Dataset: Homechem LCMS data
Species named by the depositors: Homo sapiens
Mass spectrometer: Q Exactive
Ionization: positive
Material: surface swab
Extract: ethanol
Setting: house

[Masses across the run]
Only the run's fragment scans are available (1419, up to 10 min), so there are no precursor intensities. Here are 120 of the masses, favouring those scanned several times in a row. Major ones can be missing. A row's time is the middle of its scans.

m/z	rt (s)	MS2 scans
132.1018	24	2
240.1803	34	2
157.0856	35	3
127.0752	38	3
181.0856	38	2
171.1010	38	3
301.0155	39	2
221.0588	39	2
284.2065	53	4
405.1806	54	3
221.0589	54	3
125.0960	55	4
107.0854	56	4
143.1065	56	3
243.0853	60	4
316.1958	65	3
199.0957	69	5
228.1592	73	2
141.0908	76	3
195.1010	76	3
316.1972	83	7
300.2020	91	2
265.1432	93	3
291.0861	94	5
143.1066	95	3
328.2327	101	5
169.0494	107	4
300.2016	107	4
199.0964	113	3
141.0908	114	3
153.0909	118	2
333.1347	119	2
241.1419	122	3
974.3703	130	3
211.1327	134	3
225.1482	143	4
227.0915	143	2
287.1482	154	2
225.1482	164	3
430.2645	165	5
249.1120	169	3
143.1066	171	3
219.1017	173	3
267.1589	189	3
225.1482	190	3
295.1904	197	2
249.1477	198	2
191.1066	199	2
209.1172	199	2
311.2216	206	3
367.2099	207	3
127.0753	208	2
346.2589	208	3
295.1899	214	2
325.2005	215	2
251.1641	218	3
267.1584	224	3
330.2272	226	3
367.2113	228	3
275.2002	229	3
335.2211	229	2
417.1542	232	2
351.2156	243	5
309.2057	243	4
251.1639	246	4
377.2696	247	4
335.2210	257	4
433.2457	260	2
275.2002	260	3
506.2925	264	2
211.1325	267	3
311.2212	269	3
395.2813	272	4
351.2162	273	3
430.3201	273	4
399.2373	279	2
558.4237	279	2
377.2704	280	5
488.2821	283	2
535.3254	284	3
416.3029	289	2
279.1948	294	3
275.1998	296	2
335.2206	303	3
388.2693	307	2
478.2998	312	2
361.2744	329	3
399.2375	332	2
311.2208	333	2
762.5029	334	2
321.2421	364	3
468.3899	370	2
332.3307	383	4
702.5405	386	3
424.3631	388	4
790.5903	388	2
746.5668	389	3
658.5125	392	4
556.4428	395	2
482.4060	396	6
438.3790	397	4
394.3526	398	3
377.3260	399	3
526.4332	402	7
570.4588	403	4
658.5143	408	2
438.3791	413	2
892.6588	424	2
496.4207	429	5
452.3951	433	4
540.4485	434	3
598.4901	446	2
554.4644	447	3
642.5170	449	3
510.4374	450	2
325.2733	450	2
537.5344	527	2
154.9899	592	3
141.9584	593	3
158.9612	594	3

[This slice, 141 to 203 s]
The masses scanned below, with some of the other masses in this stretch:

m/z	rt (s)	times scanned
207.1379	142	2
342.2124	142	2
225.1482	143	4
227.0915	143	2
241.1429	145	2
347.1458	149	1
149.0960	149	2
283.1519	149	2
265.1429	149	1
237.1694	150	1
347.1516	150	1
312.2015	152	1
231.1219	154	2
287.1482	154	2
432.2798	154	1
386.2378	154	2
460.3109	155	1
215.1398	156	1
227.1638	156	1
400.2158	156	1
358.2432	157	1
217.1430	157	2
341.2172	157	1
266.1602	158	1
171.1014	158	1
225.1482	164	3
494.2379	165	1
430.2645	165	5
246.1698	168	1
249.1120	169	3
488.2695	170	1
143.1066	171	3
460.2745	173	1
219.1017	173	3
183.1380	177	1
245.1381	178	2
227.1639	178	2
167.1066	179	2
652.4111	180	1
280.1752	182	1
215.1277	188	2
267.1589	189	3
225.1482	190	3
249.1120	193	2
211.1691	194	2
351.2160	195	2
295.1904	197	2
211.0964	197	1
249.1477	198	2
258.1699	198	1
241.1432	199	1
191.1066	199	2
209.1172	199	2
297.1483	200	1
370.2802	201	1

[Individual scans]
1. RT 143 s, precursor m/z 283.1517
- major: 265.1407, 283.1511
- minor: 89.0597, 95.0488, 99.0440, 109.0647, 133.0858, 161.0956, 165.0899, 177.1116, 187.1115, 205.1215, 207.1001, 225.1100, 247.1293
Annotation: Likely formula C13H24O5 ([M+Na]+, ion C13H24NaO5+).
Peaks:
- 89.0597 C4H9O2+
- 99.0440 C5H7O2+
- 133.0858 C6H13O3+
- 265.1407 C13H22NaO4+ loss of H2O
- 283.1511 C13H24NaO5+ precursor

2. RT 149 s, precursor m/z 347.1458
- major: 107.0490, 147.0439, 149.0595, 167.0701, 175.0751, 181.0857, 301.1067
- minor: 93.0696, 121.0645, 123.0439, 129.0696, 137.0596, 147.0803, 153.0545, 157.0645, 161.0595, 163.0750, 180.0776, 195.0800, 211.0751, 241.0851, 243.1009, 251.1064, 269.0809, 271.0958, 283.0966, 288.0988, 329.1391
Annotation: Fragments with one fitting formula: 153.0545 C8H9O3+, 129.0696 C10H9+, 123.0439 C7H7O2+, 121.0645 C8H9O+, 107.0490 C7H7O+, 93.0696 C7H9+. Formula candidates: C17H24NaO6+ 0.22.

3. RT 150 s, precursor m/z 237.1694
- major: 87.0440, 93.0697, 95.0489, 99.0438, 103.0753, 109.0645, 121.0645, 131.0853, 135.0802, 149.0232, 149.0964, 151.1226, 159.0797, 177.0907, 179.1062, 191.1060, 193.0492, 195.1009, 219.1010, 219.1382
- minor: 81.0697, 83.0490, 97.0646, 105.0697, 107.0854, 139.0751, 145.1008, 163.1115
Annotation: Likely formula C11H24O5 ([M+H]+, ion C11H25O5+). This scan alone may not settle the call.
Peaks:
- 81.0697 C6H9+
- 83.0490 C5H7O+
- 87.0440 C4H7O2+
- 93.0697 C7H9+
- 95.0489 C6H7O+
- 97.0646 C6H9O+
- 99.0438 C5H7O2+
- 103.0753 C5H11O2+
- 105.0697 C8H9+
- 107.0854 C8H11+
- 109.0645 C7H9O+
- 121.0645 C8H9O+
- 135.0802 C9H11O+
- 139.0751 C8H11O2+
- 149.0964 C10H13O+

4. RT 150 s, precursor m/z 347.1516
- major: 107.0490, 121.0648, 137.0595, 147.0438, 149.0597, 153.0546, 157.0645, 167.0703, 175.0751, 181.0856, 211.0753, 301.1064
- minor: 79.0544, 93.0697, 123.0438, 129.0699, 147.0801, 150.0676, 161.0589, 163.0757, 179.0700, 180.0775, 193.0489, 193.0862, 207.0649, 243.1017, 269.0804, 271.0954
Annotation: Formula candidates: C19H24ClN2O2+ 0.79; C16H27O6S+ 0.10. If right, neutral C19H23ClN2O2, [M+H]+. If C19H24ClN2O2+: assigned product ions: 211.0753 C14H11O2+, 180.0775 C7H15ClNO2+, 175.0751 C11H11O2+, 163.0757 C10H11O2+, 161.0589 C10H9O2+, 157.0645 C11H9O+, 150.0676 C6H13ClNO+, 149.0597 C9H9O2+, 147.0801 C10H11O+, 147.0438 C9H7O2+, 137.0595 C8H9O2+, 129.0699 C10H9+, 123.0438 C7H7O2+, 121.0648 C8H9O+, 107.0490 C7H7O+, 93.0697 C7H9+, 79.0544 C6H7+.

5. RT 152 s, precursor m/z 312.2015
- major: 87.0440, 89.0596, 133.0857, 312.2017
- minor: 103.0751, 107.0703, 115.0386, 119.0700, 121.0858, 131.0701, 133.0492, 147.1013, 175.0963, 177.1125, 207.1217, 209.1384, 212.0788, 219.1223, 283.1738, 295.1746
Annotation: Likely formula C13H26O7 ([M+NH4]+, ion C13H30NO7+).
Structure candidates for C13H26O7 [M+NH4]+, most likely first:
- COCCOCCOCCOCCOCCC(=O)OC (0.29)
- OCCOCCOCCOCCOCCOCC1CO1 (0.04)
- COCCOCCOCCOCCOCCOCC=O (0.04)
- none of these (0.63)
Peaks:
- 87.0440 C4H7O2+
- 89.0596 C4H9O2+
- 103.0751 C5H11O2+
- 131.0701 C6H11O3+
- 133.0857 C6H13O3+
- 177.1125 C8H17O4+
- 207.1217 C9H19O5+
- 209.1384 C9H21O5+
- 312.2017 C13H30NO7+ precursor

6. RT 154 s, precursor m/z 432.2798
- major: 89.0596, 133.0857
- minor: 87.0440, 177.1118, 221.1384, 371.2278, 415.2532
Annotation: [M+NH4]+ of C18H38O10, probably Nonaethylene glycol, OCCOCCOCCOCCOCCOCCOCCOCCOCCO.
Structure candidates for C18H38O10 [M+NH4]+, most likely first:
- Nonaethylene glycol, OCCOCCOCCOCCOCCOCCOCCOCCOCCO (0.88)
- none of these (0.12)
Peaks:
- 87.0440 C4H7O2+
- 89.0596 C4H9O2+ (*CCOCCO)
- 133.0857 C6H13O3+ (*CCOCCOCCO)
- 177.1118 C8H17O4+ (*CCOCCOCCOCCO)
- 415.2532 C18H39O10+ loss of NH3

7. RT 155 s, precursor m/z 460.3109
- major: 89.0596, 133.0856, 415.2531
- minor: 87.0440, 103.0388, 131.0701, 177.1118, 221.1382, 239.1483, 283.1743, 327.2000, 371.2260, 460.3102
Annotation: [M+NH4]+ of C20H42O10; best candidate, uncertain: PEG-10EO, CCOCCOCCOCCOCCOCCOCCOCCOCCOCCO. Likely class: Organooxygen compounds.
Structure candidates for C20H42O10 [M+NH4]+, most likely first:
- PEG-10EO, CCOCCOCCOCCOCCOCCOCCOCCOCCOCCO (0.55)
- none of these (0.45)
Peaks:
- 87.0440 C4H7O2+
- 89.0596 C4H9O2+
- 103.0388 C4H7O3+
- 133.0856 C6H13O3+
- 177.1118 C8H17O4+
- 221.1382 C10H21O5+
- 283.1743 C12H27O7+
- 415.2531 C18H39O10+ loss of C2H7N
- 460.3102 C20H46NO10+ precursor

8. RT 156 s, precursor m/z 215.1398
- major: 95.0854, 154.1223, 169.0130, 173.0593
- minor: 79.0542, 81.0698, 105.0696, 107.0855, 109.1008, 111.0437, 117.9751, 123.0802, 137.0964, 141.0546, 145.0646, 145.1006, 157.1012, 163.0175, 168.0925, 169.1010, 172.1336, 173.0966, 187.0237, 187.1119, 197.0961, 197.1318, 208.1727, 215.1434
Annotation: Best ion formula, uncertain: C10H19N2O3+. This scan alone may not settle the call.

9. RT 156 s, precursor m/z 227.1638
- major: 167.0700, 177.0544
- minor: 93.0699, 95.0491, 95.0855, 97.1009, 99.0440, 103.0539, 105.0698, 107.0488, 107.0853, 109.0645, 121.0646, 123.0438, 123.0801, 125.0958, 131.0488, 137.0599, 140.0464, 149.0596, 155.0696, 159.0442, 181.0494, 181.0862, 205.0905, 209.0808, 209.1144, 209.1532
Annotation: Composition C13H23O3+; not identified further. This scan alone may not settle the call. Much of the strong signal is not assigned to this ion.

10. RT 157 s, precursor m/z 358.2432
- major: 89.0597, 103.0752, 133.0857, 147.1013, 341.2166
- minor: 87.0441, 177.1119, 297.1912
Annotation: [M+NH4]+ of C15H32O8, probably COCCOCCOCCOCCOCCOCCOCCO.
Structure candidates for C15H32O8 [M+NH4]+, most likely first:
- COCCOCCOCCOCCOCCOCCOCCO (0.76)
- none of these (0.24)
Peaks:
- 89.0597 C4H9O2+
- 103.0752 C5H11O2+ (*CCOCCOC)
- 133.0857 C6H13O3+
- 147.1013 C7H15O3+ (*CCOCCOCCOC)
- 177.1119 C8H17O4+
- 341.2166 C15H33O8+ loss of NH3

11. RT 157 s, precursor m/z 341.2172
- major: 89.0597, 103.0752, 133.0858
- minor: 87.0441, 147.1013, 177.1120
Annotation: Appears at about the same time as scan 10, and the two masses fit one molecule, C15H32O8, as [M+NH4]+ there and [M+H]+ here. [M+H]+ of C15H32O8; best candidate, uncertain: COCCOCCOCCOCCOCCOCCOCCO.
Structure candidates for C15H32O8 [M+H]+, most likely first:
- COCCOCCOCCOCCOCCOCCOCCO (0.70)
- none of these (0.30)
Peaks:
- 87.0441 C4H7O2+
- 89.0597 C4H9O2+
- 103.0752 C5H11O2+
- 133.0858 C6H13O3+
- 147.1013 C7H15O3+
- 177.1120 C8H17O4+

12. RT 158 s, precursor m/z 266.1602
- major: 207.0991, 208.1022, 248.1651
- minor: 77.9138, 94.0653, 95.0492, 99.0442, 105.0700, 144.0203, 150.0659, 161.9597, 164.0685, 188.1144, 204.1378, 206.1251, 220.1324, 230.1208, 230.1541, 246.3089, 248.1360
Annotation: No confident match or formula.

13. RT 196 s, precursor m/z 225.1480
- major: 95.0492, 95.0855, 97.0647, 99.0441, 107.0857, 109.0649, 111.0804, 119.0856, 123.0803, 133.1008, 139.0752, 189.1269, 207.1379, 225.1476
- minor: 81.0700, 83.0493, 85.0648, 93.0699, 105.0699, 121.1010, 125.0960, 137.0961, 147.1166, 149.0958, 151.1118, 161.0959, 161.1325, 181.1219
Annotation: Likely formula C13H20O3 ([M+H]+, ion C13H21O3+).
Peaks:
- 81.0700 C6H9+
- 83.0493 C5H7O+
- 85.0648 C5H9O+
- 93.0699 C7H9+
- 95.0492 C6H7O+
- 95.0855 C7H11+
- 97.0647 C6H9O+
- 99.0441 C5H7O2+
- 105.0699 C8H9+
- 107.0857 C8H11+
- 109.0649 C7H9O+
- 111.0804 C7H11O+
- 119.0856 C9H11+
- 121.1010 C9H13+
- 123.0803 C8H11O+
- 125.0960 C8H13O+
- 133.1008 C10H13+ loss of C3H8O3
- 137.0961 C9H13O+ loss of C4H8O2
- 139.0752 C8H11O2+ loss of C5H10O
- 147.1166 C11H15+ loss of C2H6O3
- 149.0958 C10H13O+ loss of C3H8O2
- 151.1118 C10H15O+ loss of C3H6O2
- 161.0959 C11H13O+
- 161.1325 C12H17+ loss of CH2O2 + H2O
- 181.1219 C11H17O2+ loss of C2H4O
- 189.1269 C13H17O+ loss of 2 H2O
- 207.1379 C13H19O2+ loss of H2O
- 225.1476 C13H21O3+ precursor

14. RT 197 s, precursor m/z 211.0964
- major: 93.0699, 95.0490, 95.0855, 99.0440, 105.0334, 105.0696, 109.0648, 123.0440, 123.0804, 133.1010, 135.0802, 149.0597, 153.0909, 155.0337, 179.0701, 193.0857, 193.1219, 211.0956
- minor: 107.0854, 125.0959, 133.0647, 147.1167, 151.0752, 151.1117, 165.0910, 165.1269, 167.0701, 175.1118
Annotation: Composition C11H15O4+; not identified further.
Peaks:
- 93.0699 C7H9+
- 95.0490 C6H7O+
- 95.0855 C7H11+
- 99.0440 C5H7O2+
- 105.0334 C7H5O+
- 105.0696 C8H9+
- 107.0854 C8H11+
- 109.0648 C7H9O+
- 123.0440 C7H7O2+ loss of C4H8O2
- 123.0804 C8H11O+ loss of C3H4O3
- 125.0959 C8H13O+ loss of C3H2O3
- 133.0647 C9H9O+ loss of C2H6O3
- 133.1010 C10H13+ loss of CH2O4
- 135.0802 C9H11O+ loss of C2H4O3
- 149.0597 C9H9O2+ loss of C2H6O2
- 151.0752 C9H11O2+ loss of C2H4O2
- 153.0909 C9H13O2+ loss of C2H2O2
- 155.0337 C7H7O4+ loss of C4H8
- 165.0910 C10H13O2+ loss of CH2O2
- 167.0701 C9H11O3+ loss of C2H4O
- 179.0701 C10H11O3+ loss of CH4O
- 193.0857 C11H13O3+ loss of H2O
- 211.0956 C11H15O4+ precursor

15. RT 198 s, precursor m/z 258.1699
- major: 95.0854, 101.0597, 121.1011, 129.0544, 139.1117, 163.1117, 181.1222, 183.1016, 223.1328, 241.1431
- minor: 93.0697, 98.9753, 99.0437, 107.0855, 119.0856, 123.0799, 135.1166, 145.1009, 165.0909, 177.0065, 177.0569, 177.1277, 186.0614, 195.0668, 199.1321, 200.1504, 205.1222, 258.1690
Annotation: Composition C13H24NO4+; not identified further.
Peaks:
- 93.0697 C7H9+
- 95.0854 C7H11+
- 99.0437 C5H7O2+
- 101.0597 C5H9O2+
- 107.0855 C8H11+
- 119.0856 C9H11+
- 121.1011 C9H13+
- 129.0544 C6H9O3+
- 135.1166 C10H15+
- 139.1117 C9H15O+
- 145.1009 C11H13+
- 163.1117 C11H15O+
- 165.0909 C10H13O2+
- 177.1277 C12H17O+
- 181.1222 C11H17O2+ loss of C2H7NO2
- 183.1016 C10H15O3+ loss of C3H9NO
- 199.1321 C11H19O3+ loss of C2H5NO
- 205.1222 C13H17O2+ loss of 2 H2O + NH3
- 223.1328 C13H19O3+ loss of H2O + NH3
- 241.1431 C13H21O4+ loss of NH3
- 258.1690 C13H24NO4+ precursor

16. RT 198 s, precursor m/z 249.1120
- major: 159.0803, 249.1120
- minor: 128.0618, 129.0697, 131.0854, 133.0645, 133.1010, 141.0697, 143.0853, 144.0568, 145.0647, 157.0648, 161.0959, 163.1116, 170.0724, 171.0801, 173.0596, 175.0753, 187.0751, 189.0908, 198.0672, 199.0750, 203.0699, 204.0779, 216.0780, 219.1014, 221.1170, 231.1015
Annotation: Composition C14H17O4+; not identified further.
Peaks:
- 128.0618 C10H8+•
- 129.0697 C10H9+
- 131.0854 C10H11+
- 133.0645 C9H9O+
- 133.1010 C10H13+
- 141.0697 C11H9+
- 143.0853 C11H11+
- 144.0568 C10H8O+•
- 145.0647 C10H9O+
- 157.0648 C11H9O+ loss of C3H8O3
- 159.0803 C11H11O+ loss of C3H6O3
- 161.0959 C11H13O+ loss of C3H4O3
- 163.1116 C11H15O+ loss of C3H2O3
- 170.0724 C12H10O+•
- 171.0801 C12H11O+ loss of C2H6O3
- 173.0596 C11H9O2+ loss of C3H8O2
- 175.0753 C11H11O2+ loss of C3H6O2
- 187.0751 C12H11O2+ loss of C2H6O2
- 189.0908 C12H13O2+ loss of C2H4O2
- 199.0750 C13H11O2+
- 203.0699 C12H11O3+ loss of C2H6O
- 204.0779 C12H12O3+•
- 216.0780 C13H12O3+•
- 219.1014 C13H15O3+ loss of CH2O
- 221.1170 C13H17O3+ loss of CO
- 231.1015 C14H15O3+ loss of H2O
- 249.1120 C14H17O4+ precursor

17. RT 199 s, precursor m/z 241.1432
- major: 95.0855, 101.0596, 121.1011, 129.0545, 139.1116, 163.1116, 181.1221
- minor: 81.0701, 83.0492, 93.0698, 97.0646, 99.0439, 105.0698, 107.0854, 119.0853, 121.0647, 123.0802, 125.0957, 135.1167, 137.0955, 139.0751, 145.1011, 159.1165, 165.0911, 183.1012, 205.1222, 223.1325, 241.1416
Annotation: Composition C13H21O4+; not identified further.
Peaks:
- 81.0701 C6H9+
- 83.0492 C5H7O+
- 93.0698 C7H9+
- 95.0855 C7H11+
- 97.0646 C6H9O+
- 99.0439 C5H7O2+
- 101.0596 C5H9O2+
- 105.0698 C8H9+
- 107.0854 C8H11+
- 119.0853 C9H11+
- 121.0647 C8H9O+
- 121.1011 C9H13+
- 123.0802 C8H11O+
- 125.0957 C8H13O+
- 129.0545 C6H9O3+
- 135.1167 C10H15+
- 137.0955 C9H13O+
- 139.0751 C8H11O2+
- 139.1116 C9H15O+
- 145.1011 C11H13+
- 159.1165 C12H15+
- 163.1116 C11H15O+ loss of C2H6O3
- 165.0911 C10H13O2+ loss of C3H8O2
- 181.1221 C11H17O2+ loss of C2H4O2
- 183.1012 C10H15O3+ loss of C3H6O
- 205.1222 C13H17O2+ loss of 2 H2O
- 223.1325 C13H19O3+ loss of H2O
- 241.1416 C13H21O4+ precursor

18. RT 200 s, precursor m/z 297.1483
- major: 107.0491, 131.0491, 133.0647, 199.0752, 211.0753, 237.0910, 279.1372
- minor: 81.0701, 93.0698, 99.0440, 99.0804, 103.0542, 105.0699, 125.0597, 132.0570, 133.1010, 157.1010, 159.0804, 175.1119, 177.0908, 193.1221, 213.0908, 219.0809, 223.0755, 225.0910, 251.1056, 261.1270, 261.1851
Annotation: Composition C19H21O3+; not identified further.
Peaks:
- 81.0701 C6H9+
- 93.0698 C7H9+
- 99.0440 C5H7O2+
- 99.0804 C6H11O+
- 103.0542 C8H7+
- 105.0699 C8H9+
- 107.0491 C7H7O+
- 125.0597 C7H9O2+
- 131.0491 C9H7O+
- 132.0570 C9H8O+•
- 133.0647 C9H9O+
- 133.1010 C10H13+
- 157.1010 C12H13+
- 159.0804 C11H11O+
- 175.1119 C12H15O+
- 177.0908 C11H13O2+
- 193.1221 C12H17O2+
- 199.0752 C13H11O2+ loss of C6H10O
- 211.0753 C14H11O2+ loss of C5H10O
- 213.0908 C14H13O2+ loss of C5H8O
- 219.0809 C16H11O+
- 223.0755 C15H11O2+ loss of C4H10O
- 225.0910 C15H13O2+ loss of C4H8O
- 237.0910 C16H13O2+ loss of C3H8O
- 251.1056 C17H15O2+ loss of C2H6O
- 261.1270 C19H17O+ loss of 2 H2O
- 279.1372 C19H19O2+ loss of H2O

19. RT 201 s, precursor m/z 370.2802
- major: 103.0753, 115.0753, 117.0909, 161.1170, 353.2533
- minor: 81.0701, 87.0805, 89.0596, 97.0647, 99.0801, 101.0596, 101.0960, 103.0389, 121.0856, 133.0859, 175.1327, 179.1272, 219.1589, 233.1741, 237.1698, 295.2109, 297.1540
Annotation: Likely formula C17H36O7 ([M+NH4]+, ion C17H40NO7+).
Peaks:
- 99.0801 C6H11O+
- 101.0596 C5H9O2+
- 103.0389 C4H7O3+
- 103.0753 C5H11O2+
- 115.0753 C6H11O2+
- 117.0909 C6H13O2+
- 161.1170 C8H17O3+
- 175.1327 C9H19O3+
- 179.1272 C8H19O4+
- 237.1698 C11H25O5+
- 295.2109 C14H31O6+ loss of C3H9NO
- 353.2533 C17H37O7+ loss of NH3

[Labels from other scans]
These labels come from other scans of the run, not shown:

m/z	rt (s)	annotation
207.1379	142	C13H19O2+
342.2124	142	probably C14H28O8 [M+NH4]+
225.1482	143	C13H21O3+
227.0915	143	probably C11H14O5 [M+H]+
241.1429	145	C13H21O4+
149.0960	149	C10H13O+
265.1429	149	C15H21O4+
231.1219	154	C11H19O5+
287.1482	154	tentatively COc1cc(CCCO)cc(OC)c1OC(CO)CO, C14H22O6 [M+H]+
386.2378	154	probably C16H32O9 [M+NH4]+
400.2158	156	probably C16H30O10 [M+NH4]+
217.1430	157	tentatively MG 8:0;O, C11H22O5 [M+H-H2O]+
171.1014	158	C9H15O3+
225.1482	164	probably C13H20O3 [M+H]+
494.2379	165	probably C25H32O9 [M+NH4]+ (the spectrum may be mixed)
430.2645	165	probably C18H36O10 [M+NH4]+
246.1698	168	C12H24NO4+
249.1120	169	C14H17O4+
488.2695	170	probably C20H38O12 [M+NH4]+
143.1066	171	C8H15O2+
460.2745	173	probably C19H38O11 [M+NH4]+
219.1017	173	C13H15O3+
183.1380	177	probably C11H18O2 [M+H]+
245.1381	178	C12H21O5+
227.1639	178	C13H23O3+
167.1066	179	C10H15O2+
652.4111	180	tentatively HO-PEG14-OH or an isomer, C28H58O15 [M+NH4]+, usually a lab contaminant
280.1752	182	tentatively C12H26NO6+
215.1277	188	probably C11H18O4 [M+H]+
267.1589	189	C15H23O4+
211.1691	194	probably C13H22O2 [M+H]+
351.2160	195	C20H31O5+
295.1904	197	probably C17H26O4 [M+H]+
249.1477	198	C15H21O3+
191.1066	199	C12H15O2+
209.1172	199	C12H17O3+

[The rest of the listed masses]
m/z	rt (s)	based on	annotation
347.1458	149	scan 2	unassigned
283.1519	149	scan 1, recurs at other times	probably C13H24O5 [M+Na]+ (perhaps background, or a peak's tail)
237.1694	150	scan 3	probably C11H24O5 [M+H]+
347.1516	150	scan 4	unassigned
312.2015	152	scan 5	probably C13H26O7 [M+NH4]+
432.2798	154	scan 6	likely Nonaethylene glycol, C18H38O10 [M+NH4]+, usually a lab contaminant
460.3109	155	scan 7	tentatively PEG-10EO, C20H42O10 [M+NH4]+, usually a lab contaminant
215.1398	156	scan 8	tentatively C10H19N2O3+
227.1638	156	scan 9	probably C13H23O3+ (the spectrum may be mixed)
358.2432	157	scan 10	likely COCCOCCOCCOCCOCCOCCOCCO, C15H32O8 [M+NH4]+, usually a lab contaminant
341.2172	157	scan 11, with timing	probably [M+H]+ of the molecule that gives 358.2432 (likely COCCOCCOCCOCCOCCOCCOCCO), usually a lab contaminant
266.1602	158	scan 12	unassigned
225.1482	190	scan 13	probably C13H20O3 [M+H]+
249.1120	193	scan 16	C14H17O4+
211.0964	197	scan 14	C11H15O4+
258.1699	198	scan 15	C13H24NO4+
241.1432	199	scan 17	C13H21O4+
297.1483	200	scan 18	C19H21O3+
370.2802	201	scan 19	probably C17H36O7 [M+NH4]+

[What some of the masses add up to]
- At 157 s, 2 masses probably come from one molecule, likely COCCOCCOCCOCCOCCOCCOCCO (C15H32O8), usually a lab contaminant: 358.2432 [M+NH4]+ and 341.2172 [M+H]+.